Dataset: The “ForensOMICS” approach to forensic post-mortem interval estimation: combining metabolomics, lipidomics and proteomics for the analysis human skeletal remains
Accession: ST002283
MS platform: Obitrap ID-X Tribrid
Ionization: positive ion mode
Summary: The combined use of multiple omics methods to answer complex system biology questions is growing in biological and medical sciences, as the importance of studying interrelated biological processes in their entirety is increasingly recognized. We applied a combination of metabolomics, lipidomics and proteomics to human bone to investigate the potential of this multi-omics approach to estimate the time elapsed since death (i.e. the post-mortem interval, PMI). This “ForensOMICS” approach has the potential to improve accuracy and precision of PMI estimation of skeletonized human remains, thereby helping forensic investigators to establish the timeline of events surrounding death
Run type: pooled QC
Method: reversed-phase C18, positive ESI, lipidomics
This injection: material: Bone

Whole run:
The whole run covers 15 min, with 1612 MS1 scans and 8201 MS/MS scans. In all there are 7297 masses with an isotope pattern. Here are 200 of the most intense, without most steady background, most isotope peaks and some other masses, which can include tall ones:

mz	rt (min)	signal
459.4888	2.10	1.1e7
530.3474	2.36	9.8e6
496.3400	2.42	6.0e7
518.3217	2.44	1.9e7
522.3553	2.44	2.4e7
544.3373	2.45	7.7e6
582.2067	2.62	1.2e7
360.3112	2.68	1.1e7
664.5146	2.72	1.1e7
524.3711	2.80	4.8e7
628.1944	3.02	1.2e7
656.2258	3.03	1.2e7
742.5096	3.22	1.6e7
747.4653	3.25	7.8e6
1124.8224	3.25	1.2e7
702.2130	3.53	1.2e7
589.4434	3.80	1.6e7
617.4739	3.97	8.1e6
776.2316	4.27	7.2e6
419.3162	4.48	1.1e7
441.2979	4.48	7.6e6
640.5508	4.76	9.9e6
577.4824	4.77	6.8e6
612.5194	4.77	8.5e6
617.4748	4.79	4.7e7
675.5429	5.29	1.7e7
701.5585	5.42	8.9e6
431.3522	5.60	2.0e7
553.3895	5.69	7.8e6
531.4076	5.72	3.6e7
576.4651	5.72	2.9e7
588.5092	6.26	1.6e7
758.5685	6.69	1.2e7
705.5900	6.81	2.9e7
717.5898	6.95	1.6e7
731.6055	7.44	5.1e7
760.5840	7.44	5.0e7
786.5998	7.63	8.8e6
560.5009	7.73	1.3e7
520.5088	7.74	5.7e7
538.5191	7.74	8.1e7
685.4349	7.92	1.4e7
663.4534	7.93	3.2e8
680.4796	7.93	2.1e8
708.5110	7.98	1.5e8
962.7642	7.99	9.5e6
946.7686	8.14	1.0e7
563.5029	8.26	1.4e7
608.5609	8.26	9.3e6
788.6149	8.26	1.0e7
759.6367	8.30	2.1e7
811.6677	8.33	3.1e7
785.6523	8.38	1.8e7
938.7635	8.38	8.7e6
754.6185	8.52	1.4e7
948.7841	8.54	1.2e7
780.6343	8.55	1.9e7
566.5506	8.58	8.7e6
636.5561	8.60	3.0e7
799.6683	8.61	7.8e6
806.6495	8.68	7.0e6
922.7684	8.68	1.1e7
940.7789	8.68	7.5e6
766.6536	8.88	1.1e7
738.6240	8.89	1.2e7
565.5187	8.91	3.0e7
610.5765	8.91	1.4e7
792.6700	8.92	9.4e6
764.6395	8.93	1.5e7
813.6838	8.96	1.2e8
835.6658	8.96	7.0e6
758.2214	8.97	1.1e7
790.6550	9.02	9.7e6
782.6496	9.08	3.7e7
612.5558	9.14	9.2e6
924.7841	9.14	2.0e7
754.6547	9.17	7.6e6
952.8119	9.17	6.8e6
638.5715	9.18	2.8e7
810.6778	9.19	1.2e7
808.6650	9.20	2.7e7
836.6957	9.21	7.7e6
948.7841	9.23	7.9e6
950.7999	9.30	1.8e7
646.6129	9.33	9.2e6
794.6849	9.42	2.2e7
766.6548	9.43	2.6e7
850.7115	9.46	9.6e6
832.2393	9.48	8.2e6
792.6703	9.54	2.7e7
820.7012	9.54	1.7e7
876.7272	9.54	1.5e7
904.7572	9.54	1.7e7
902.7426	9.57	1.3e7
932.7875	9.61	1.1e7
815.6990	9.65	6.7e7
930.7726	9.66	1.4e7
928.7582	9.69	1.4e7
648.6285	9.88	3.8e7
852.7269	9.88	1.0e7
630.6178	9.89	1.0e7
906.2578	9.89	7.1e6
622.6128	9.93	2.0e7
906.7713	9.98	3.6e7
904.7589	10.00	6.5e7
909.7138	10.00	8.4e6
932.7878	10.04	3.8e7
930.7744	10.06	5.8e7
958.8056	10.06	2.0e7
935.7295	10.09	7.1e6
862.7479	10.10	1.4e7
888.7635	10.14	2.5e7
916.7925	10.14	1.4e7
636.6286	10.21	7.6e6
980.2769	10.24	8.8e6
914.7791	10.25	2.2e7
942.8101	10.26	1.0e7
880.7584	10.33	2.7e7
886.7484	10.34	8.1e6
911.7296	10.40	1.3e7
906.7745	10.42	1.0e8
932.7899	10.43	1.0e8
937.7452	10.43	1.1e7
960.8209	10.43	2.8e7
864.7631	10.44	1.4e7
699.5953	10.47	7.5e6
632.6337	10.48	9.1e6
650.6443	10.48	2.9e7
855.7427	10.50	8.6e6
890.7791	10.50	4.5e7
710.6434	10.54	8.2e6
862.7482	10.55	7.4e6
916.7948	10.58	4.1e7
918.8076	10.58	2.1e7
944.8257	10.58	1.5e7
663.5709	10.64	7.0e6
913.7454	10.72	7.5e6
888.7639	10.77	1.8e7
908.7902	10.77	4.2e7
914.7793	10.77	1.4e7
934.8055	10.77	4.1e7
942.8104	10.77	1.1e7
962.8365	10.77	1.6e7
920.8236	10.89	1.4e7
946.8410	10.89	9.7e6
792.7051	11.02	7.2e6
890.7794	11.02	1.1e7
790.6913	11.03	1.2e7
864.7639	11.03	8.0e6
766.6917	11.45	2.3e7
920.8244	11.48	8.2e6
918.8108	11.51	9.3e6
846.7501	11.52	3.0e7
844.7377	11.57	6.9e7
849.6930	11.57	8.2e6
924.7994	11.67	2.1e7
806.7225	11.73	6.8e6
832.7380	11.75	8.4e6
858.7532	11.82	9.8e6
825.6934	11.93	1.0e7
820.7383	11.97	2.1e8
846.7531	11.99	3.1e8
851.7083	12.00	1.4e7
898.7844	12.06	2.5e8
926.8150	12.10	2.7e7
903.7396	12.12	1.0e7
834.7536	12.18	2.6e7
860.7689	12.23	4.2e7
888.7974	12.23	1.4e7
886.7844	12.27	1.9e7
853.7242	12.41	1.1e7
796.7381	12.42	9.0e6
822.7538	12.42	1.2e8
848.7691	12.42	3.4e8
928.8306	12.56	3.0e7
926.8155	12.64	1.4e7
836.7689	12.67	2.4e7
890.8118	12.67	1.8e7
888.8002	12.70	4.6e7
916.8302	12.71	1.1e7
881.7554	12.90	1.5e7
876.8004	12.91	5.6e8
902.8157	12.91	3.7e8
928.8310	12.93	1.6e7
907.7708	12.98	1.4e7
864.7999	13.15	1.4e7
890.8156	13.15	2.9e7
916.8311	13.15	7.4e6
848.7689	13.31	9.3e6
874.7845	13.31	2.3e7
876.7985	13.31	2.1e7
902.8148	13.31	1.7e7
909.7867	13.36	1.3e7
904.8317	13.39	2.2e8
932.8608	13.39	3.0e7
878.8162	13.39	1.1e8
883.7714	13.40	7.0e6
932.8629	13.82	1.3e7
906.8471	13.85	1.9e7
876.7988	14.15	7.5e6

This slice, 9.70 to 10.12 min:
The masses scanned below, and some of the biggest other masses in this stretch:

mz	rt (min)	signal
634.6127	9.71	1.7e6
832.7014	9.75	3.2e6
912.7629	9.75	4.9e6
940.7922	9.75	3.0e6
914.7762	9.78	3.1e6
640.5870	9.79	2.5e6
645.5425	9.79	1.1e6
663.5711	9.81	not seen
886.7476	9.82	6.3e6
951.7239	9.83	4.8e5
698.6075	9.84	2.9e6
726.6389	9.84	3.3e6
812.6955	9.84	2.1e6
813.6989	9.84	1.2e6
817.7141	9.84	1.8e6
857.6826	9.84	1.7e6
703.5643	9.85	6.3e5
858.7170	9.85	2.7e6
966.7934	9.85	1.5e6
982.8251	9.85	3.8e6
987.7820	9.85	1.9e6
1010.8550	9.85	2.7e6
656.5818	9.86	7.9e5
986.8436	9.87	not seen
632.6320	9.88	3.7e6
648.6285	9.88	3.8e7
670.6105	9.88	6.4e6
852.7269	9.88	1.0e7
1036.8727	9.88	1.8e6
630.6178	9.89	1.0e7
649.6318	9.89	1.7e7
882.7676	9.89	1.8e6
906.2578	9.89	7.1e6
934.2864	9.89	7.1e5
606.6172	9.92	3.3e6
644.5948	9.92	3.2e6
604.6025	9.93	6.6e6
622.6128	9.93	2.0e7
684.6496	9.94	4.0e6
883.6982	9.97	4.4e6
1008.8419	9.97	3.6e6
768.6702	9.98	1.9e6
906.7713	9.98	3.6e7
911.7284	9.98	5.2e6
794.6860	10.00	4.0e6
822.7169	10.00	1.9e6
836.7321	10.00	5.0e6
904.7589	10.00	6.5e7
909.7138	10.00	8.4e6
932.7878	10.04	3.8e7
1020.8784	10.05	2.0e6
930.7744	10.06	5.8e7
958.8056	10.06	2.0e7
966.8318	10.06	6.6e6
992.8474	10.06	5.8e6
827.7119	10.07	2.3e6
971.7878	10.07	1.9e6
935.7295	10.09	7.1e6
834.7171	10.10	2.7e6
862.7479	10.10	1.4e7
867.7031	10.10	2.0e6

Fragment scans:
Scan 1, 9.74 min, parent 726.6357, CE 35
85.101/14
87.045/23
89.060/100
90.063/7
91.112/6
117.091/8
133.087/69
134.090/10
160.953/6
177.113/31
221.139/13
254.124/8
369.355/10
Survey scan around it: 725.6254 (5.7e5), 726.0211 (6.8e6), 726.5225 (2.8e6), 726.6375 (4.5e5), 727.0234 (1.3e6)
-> By mass alone: 117.091 C6H13O2+, 89.060 C4H9O2+, 87.045 C4H7O2+, 85.101 C6H13+. Often a marker: 89.060 (polyethylene glycol unit); isomers are possible. No formula scored well. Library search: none. The spectrum may be mixed.

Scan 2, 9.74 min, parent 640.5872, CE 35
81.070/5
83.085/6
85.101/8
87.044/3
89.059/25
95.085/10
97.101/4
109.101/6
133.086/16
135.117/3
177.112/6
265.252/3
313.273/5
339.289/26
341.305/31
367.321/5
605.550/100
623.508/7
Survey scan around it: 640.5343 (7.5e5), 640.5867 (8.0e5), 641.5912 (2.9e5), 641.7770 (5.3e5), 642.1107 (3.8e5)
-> Level 3: DG 18:0_18:1 | C39H74O5 | [M+NH4]+.
Assigned peaks:
81.070: C6H9+
83.085: C6H11+
85.101: C6H13+
95.085: C7H11+
97.101: C7H13+
109.101: C8H13+
313.273: C19H37O3+
339.289: C21H39O3+
341.305: C21H41O3+
367.321: C23H43O3+
605.550: C39H73O4+ loss of H2O + NH3

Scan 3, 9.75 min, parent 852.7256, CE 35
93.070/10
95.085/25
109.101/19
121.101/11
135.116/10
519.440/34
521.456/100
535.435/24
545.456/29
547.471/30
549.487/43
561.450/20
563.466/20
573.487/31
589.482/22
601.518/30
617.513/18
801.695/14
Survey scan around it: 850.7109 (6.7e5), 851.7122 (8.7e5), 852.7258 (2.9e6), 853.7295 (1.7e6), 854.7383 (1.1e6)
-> Ion C51H98NO8+, likely [M+NH4]+ of C51H94O8; structure open.
Assigned peaks:
93.070: C7H9+
95.085: C7H11+
109.101: C8H13+
121.101: C9H13+
135.116: C10H15+
519.440: C33H59O4+
521.456: C33H61O4+
535.435: C33H59O5+
547.471: C35H63O4+
549.487: C35H65O4+
563.466: C35H63O5+

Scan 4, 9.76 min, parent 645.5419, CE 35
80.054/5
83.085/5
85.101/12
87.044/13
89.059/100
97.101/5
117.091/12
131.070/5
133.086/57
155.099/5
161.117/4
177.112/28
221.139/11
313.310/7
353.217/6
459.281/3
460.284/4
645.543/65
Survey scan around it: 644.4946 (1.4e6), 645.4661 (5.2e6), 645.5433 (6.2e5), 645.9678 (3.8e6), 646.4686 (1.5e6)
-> Elutes with scan 2, and together they fit one molecule, C39H74O5, as [M+NH4]+ there and [M+Na]+ here. That would make the ion C39H74NaO5+.
Assigned peaks:
83.085: C6H11+
85.101: C6H13+
87.044: C4H7O2+
97.101: C7H13+
117.091: C6H13O2+
131.070: C6H11O3+
313.310: C20H41O2+
645.543: precursor

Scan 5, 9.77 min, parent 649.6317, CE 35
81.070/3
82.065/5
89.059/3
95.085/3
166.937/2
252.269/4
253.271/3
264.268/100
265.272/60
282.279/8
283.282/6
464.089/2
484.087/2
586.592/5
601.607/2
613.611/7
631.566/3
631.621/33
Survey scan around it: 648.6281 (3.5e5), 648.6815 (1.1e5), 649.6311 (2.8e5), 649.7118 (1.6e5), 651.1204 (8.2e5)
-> Tentatively the lipid Cer 42:2;O2 (C42H81NO3, [M+H]+). What was isolated is the M+1 isotope of that ion.

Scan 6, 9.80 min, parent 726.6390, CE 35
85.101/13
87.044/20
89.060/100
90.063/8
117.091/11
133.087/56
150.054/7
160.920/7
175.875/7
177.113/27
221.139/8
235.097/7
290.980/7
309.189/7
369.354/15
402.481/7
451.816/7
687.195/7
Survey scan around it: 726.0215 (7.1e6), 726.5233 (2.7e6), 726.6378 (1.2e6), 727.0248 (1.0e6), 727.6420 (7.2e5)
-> By mass alone: 117.091 C6H13O2+, 89.060 C4H9O2+, 87.044 C4H7O2+, 85.101 C6H13+. Often a marker: 89.060 (polyethylene glycol unit); isomers are possible. No formula scored well. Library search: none. The spectrum may be mixed.

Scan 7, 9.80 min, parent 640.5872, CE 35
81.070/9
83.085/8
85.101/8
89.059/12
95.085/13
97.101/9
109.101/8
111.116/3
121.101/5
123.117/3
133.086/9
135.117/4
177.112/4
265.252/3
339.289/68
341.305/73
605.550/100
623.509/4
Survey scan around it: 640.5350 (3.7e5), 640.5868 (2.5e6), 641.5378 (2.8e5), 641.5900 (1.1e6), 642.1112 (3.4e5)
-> Fragments are those of a diacylglycerol. Mass fits DG 18:0_18:1, C39H74O5, as [M+NH4]+.
Assigned peaks:
81.070: C6H9+
83.085: C6H11+
85.101: C6H13+
95.085: C7H11+
97.101: C7H13+
109.101: C8H13+
121.101: C9H13+
339.289: C21H39O3+
341.305: C21H41O3+
605.550: C39H73O4+ loss of H2O + NH3

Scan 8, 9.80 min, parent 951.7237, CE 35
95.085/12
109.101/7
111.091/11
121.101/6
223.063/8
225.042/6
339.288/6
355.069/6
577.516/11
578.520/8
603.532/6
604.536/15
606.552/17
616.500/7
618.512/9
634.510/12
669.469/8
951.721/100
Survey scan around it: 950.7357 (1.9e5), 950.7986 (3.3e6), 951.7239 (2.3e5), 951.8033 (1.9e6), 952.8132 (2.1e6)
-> By mass alone: 121.101 C9H13+, 111.091 C6H11N2+, 109.101 C8H13+, 95.085 C7H11+. No formula scored well. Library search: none. The spectrum may be mixed.

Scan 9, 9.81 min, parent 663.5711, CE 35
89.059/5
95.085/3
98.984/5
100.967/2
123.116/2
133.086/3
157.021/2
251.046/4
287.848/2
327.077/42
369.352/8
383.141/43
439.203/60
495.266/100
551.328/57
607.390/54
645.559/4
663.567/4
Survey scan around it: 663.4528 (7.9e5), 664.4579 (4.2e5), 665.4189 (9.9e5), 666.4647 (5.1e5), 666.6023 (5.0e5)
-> Composition C45H75O3+; not identified further. This scan alone may not settle the call. Some main peaks are unassigned, so the spectrum may be mixed.

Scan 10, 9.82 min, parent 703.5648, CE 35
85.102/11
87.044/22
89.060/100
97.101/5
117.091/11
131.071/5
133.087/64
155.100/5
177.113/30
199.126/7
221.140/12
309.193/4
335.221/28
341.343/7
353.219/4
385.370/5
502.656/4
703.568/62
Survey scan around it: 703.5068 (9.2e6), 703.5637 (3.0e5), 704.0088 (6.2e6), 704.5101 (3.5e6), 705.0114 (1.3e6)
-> By mass alone: 97.101 C7H13+, 89.060 C4H9O2+, 87.044 C4H7O2+, 85.102 C6H13+. Often a marker: 89.060 (polyethylene glycol unit); isomers are possible. No formula scored well. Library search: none. The spectrum may be mixed.

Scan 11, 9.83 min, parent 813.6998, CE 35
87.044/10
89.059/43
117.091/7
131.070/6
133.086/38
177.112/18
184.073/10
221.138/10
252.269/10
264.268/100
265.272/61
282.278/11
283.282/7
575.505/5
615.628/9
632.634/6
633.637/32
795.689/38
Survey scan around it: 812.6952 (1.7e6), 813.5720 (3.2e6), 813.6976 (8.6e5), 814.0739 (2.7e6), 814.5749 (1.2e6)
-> Lipid HexCer 42:1;O2 (C48H93NO8, [M+H]+); chains and positions are not fixed. What was isolated is the M+1 isotope of that ion. The spectrum may be mixed.

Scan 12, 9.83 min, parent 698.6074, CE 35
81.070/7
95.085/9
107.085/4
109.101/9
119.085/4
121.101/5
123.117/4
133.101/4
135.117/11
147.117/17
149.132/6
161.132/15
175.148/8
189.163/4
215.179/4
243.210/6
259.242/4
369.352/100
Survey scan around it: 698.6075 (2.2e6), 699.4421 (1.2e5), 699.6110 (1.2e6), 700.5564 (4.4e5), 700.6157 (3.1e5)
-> Ion C45H80NO4+, likely [M+NH4]+ of C45H76O4; structure open.
Assigned peaks:
81.070: C6H9+
95.085: C7H11+
109.101: C8H13+
121.101: C9H13+
123.117: C9H15+
135.117: C10H15+
147.117: C11H15+
149.132: C11H17+
161.132: C12H17+
175.148: C13H19+
243.210: C18H27+
369.352: C27H45+

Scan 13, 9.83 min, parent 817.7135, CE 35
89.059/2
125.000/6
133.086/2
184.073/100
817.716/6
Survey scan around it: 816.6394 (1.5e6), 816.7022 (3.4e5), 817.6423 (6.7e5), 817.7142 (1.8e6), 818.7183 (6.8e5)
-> Ion C47H98N2O6P+, likely [M+H]+ of C47H97N2O6P; structure open. Class: Sphingolipids.
Assigned peaks:
125.000: C2H6O4P+
184.073: C5H15NO4P+
817.716: precursor

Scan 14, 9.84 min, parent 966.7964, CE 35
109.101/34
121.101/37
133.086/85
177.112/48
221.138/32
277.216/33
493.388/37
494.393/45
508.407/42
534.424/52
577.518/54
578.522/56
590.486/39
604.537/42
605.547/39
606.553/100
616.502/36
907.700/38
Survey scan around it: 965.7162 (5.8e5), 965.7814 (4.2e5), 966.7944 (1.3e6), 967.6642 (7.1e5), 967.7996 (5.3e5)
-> By mass alone: 121.101 C9H13+, 109.101 C8H13+. No formula scored well. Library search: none.

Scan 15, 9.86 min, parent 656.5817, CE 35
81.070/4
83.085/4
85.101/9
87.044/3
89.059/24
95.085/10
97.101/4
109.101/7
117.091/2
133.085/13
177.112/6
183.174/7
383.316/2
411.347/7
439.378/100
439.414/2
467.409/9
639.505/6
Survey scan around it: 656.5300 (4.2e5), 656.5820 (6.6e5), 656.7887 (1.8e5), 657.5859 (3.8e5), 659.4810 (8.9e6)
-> Level 3: TG 36:0 | C39H74O6 | [M+NH4]+.
Assigned peaks:
81.070: C6H9+
83.085: C6H11+
85.101: C6H13+
95.085: C7H11+
109.101: C8H13+
183.174: C12H23O+
411.347: C25H47O4+
439.378: C27H51O4+
467.409: C29H55O4+ loss of C10H23NO2

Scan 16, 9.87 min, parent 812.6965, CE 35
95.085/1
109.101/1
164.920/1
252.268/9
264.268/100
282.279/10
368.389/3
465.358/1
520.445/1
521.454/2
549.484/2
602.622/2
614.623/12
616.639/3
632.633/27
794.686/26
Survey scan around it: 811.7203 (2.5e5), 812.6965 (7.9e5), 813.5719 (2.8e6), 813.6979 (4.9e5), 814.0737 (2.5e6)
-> HexCer 18:1;O2/24:0, C48H93NO8, [M+H]+; hexosylceramide by its class-specific fragments.
Assigned peaks:
252.268: C17H34N+
264.268: C18H34N+
282.279: C18H36NO+
614.623: C42H80NO+ loss of C6H14O7
632.633: C42H82NO2+ loss of C6H12O6
794.686: C48H92NO7+ loss of H2O

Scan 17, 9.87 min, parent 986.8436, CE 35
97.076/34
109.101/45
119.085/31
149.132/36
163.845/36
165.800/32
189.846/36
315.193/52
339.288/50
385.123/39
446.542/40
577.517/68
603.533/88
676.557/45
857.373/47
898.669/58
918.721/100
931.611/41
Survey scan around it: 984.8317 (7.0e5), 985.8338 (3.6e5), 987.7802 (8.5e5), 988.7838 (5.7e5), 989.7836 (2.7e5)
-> By mass alone: 149.132 C11H17+, 119.085 C9H11+, 109.101 C8H13+, 97.076 C5H9N2+. No formula scored well. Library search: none.

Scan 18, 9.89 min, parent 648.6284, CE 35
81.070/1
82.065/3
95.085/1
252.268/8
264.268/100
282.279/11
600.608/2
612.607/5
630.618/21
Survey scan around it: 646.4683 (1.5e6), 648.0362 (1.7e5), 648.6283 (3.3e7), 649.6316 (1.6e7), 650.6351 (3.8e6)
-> Cer 18:1;O2/24:1, C42H81NO3, [M+H]+; ceramide by its class-specific fragments.
Assigned peaks:
252.268: C17H34N+
264.268: C18H34N+
282.279: C18H36NO+
612.607: C42H78NO+ loss of 2 H2O
630.618: C42H80NO2+ loss of H2O

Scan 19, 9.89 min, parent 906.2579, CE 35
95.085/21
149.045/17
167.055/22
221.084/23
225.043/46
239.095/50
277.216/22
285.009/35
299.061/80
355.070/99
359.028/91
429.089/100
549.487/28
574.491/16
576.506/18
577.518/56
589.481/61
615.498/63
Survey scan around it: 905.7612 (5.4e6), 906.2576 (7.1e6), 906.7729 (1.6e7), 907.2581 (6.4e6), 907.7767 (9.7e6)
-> By mass alone: 95.085 C7H11+. No formula scored well. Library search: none. The spectrum may be mixed.

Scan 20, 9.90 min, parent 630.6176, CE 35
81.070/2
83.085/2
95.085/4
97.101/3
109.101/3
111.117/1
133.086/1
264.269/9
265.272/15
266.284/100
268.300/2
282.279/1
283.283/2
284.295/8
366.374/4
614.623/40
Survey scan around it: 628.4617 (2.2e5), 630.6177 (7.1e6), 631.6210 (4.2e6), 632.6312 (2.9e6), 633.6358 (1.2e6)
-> Appears at about the same time as scan 18, whose fragments include this mass, so it may be a piece broken off in the ion source. Going by this scan only: Composition C42H80NO2+; not identified further.
Assigned peaks:
95.085: C7H11+
264.269: C18H34N+
266.284: C18H36N+
284.295: C18H38NO+

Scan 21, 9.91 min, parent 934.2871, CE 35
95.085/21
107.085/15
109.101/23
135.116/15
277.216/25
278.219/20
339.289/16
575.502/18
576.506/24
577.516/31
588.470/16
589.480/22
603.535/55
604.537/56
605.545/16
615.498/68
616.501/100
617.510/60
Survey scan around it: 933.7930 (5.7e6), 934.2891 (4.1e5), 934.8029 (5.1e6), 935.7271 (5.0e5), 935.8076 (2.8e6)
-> By mass alone: 135.116 C10H15+, 109.101 C8H13+, 107.085 C8H11+, 95.085 C7H11+. No formula scored well. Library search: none. The spectrum may be mixed.

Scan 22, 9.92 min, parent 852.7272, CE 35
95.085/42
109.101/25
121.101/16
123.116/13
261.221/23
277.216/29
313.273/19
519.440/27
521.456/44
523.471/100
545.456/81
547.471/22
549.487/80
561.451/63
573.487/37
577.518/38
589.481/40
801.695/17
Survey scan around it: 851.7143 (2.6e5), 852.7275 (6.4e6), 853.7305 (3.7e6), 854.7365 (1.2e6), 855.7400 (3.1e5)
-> Ion C51H98NO8+, likely [M+NH4]+ of C51H94O8; structure open.
Assigned peaks:
95.085: C7H11+
109.101: C8H13+
121.101: C9H13+
123.116: C9H15+
261.221: C18H29O+
277.216: C18H29O2+
313.273: C19H37O3+
519.440: C33H59O4+
521.456: C33H61O4+
523.471: C33H63O4+
547.471: C35H63O4+
549.487: C35H65O4+
577.518: C37H69O4+

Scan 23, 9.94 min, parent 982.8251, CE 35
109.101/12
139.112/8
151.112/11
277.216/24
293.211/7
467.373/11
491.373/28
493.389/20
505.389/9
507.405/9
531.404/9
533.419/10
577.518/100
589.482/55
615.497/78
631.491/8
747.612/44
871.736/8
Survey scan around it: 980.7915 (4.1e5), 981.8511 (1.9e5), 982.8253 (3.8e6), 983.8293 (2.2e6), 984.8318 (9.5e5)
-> By mass alone: 151.112 C10H15O+, 139.112 C9H15O+, 109.101 C8H13+. No formula scored well. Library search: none.

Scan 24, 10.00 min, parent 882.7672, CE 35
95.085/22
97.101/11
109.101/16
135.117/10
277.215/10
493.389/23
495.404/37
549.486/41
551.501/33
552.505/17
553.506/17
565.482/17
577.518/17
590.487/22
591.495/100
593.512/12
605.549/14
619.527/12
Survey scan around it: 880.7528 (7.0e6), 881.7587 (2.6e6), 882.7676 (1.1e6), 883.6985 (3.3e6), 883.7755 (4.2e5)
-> By mass alone: 135.117 C10H15+, 109.101 C8H13+, 97.101 C7H13+, 95.085 C7H11+. No formula scored well. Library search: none.

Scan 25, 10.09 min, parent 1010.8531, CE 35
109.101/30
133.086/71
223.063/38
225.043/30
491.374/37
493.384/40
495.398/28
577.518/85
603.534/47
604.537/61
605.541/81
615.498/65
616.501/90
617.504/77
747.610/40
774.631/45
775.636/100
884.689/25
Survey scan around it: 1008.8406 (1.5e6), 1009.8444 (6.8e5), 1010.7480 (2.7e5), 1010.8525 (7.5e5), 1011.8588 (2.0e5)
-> By mass alone: 109.101 C8H13+. No formula scored well. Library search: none.

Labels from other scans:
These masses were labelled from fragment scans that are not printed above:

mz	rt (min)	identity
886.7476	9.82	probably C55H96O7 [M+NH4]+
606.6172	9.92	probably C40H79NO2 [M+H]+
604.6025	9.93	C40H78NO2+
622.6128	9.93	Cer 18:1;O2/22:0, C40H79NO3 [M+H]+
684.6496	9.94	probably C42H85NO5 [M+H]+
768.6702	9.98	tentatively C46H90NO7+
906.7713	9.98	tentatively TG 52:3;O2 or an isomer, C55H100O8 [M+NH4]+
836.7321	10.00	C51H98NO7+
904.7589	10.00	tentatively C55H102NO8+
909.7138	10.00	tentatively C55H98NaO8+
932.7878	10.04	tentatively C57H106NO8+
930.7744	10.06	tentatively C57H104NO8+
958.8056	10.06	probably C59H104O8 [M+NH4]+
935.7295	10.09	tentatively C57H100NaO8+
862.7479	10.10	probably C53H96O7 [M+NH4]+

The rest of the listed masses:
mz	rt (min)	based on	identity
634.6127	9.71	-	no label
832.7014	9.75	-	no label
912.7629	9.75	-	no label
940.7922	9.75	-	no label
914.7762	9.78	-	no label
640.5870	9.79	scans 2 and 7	DG 18:0_18:1, C39H74O5 [M+NH4]+
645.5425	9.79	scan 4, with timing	probably [M+Na]+ of the molecule that gives 640.5870 (DG 18:0_18:1)
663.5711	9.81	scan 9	probably C45H75O3+ (the spectrum may be mixed) (not in the survey scan, so doubtful)
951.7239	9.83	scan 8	no label
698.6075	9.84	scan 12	probably C45H76O4 [M+NH4]+
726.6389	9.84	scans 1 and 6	no label
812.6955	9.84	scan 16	HexCer 18:1;O2/24:0, C48H93NO8 [M+H]+
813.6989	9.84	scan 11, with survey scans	probably an isotope peak of 812.6955
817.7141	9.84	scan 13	probably C47H97N2O6P [M+H]+
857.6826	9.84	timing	probably [M+Na]+ of the molecule that gives 852.7269 (C51H94O8)
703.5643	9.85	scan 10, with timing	probably [M+Na]+ of the molecule that gives 698.6075 (C45H76O4)
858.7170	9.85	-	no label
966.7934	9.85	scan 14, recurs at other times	no label (perhaps background, or a peak's tail)
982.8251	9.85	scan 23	no label
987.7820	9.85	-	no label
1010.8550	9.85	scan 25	no label
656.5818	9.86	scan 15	TG 36:0, C39H74O6 [M+NH4]+
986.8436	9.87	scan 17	no label
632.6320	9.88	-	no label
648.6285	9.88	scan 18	Cer 18:1;O2/24:1, C42H81NO3 [M+H]+
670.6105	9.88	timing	probably [M+Na]+ of the molecule that gives 648.6285 (Cer 18:1;O2/24:1)
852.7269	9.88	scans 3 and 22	probably C51H94O8 [M+NH4]+
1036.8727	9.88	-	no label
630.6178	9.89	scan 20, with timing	C42H80NO2+, probably an in-source fragment of the molecule that gives 648.6285 (Cer 18:1;O2/24:1)
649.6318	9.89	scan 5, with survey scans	probably an isotope peak of 648.6285
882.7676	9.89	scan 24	no label
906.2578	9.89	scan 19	no label
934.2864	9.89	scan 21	no label
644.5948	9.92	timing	probably [M+Na]+ of the molecule that gives 622.6128 (Cer 18:1;O2/22:0)
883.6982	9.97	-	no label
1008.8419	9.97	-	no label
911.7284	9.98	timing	probably [M+Na]+ of the molecule that gives 906.7713 (tentatively TG 52:3;O2 or an isomer)
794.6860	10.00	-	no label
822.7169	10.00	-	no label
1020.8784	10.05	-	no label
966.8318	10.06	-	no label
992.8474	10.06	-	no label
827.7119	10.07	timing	probably [M+H-H2O]+ of the molecule that gives 862.7479 (C53H96O7)
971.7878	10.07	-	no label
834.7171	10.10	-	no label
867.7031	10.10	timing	probably [M+Na]+ of the molecule that gives 862.7479 (C53H96O7)

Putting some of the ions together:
- At 9.79 min, 2 masses probably come from one molecule, DG 18:0_18:1 (C39H74O5): 640.5870 [M+NH4]+ and 645.5425 [M+Na]+.
- At 9.84 min, 2 masses probably come from one molecule, C45H76O4: 698.6075 [M+NH4]+ and 703.5643 [M+Na]+.
- At 9.88 min, 3 masses probably come from one molecule, Cer 18:1;O2/24:1 (C42H81NO3): 648.6285 [M+H]+, 670.6105 [M+Na]+ and 630.6178 fragment.
- At 9.88 min, 2 masses probably come from one molecule, C51H94O8: 852.7269 [M+NH4]+ and 857.6826 [M+Na]+.
- At 9.93 min, 2 masses probably come from one molecule, Cer 18:1;O2/22:0 (C40H79NO3): 622.6128 [M+H]+ and 644.5948 [M+Na]+.
- At 9.98 min, 2 masses probably come from one molecule, tentatively TG 52:3;O2 or an isomer (C55H100O8): 906.7713 [M+NH4]+ and 911.7284 [M+Na]+.
- At 10.10 min, 3 masses probably come from one molecule, C53H96O7: 862.7479 [M+NH4]+, 867.7031 [M+Na]+ and 827.7119 [M+H-H2O]+.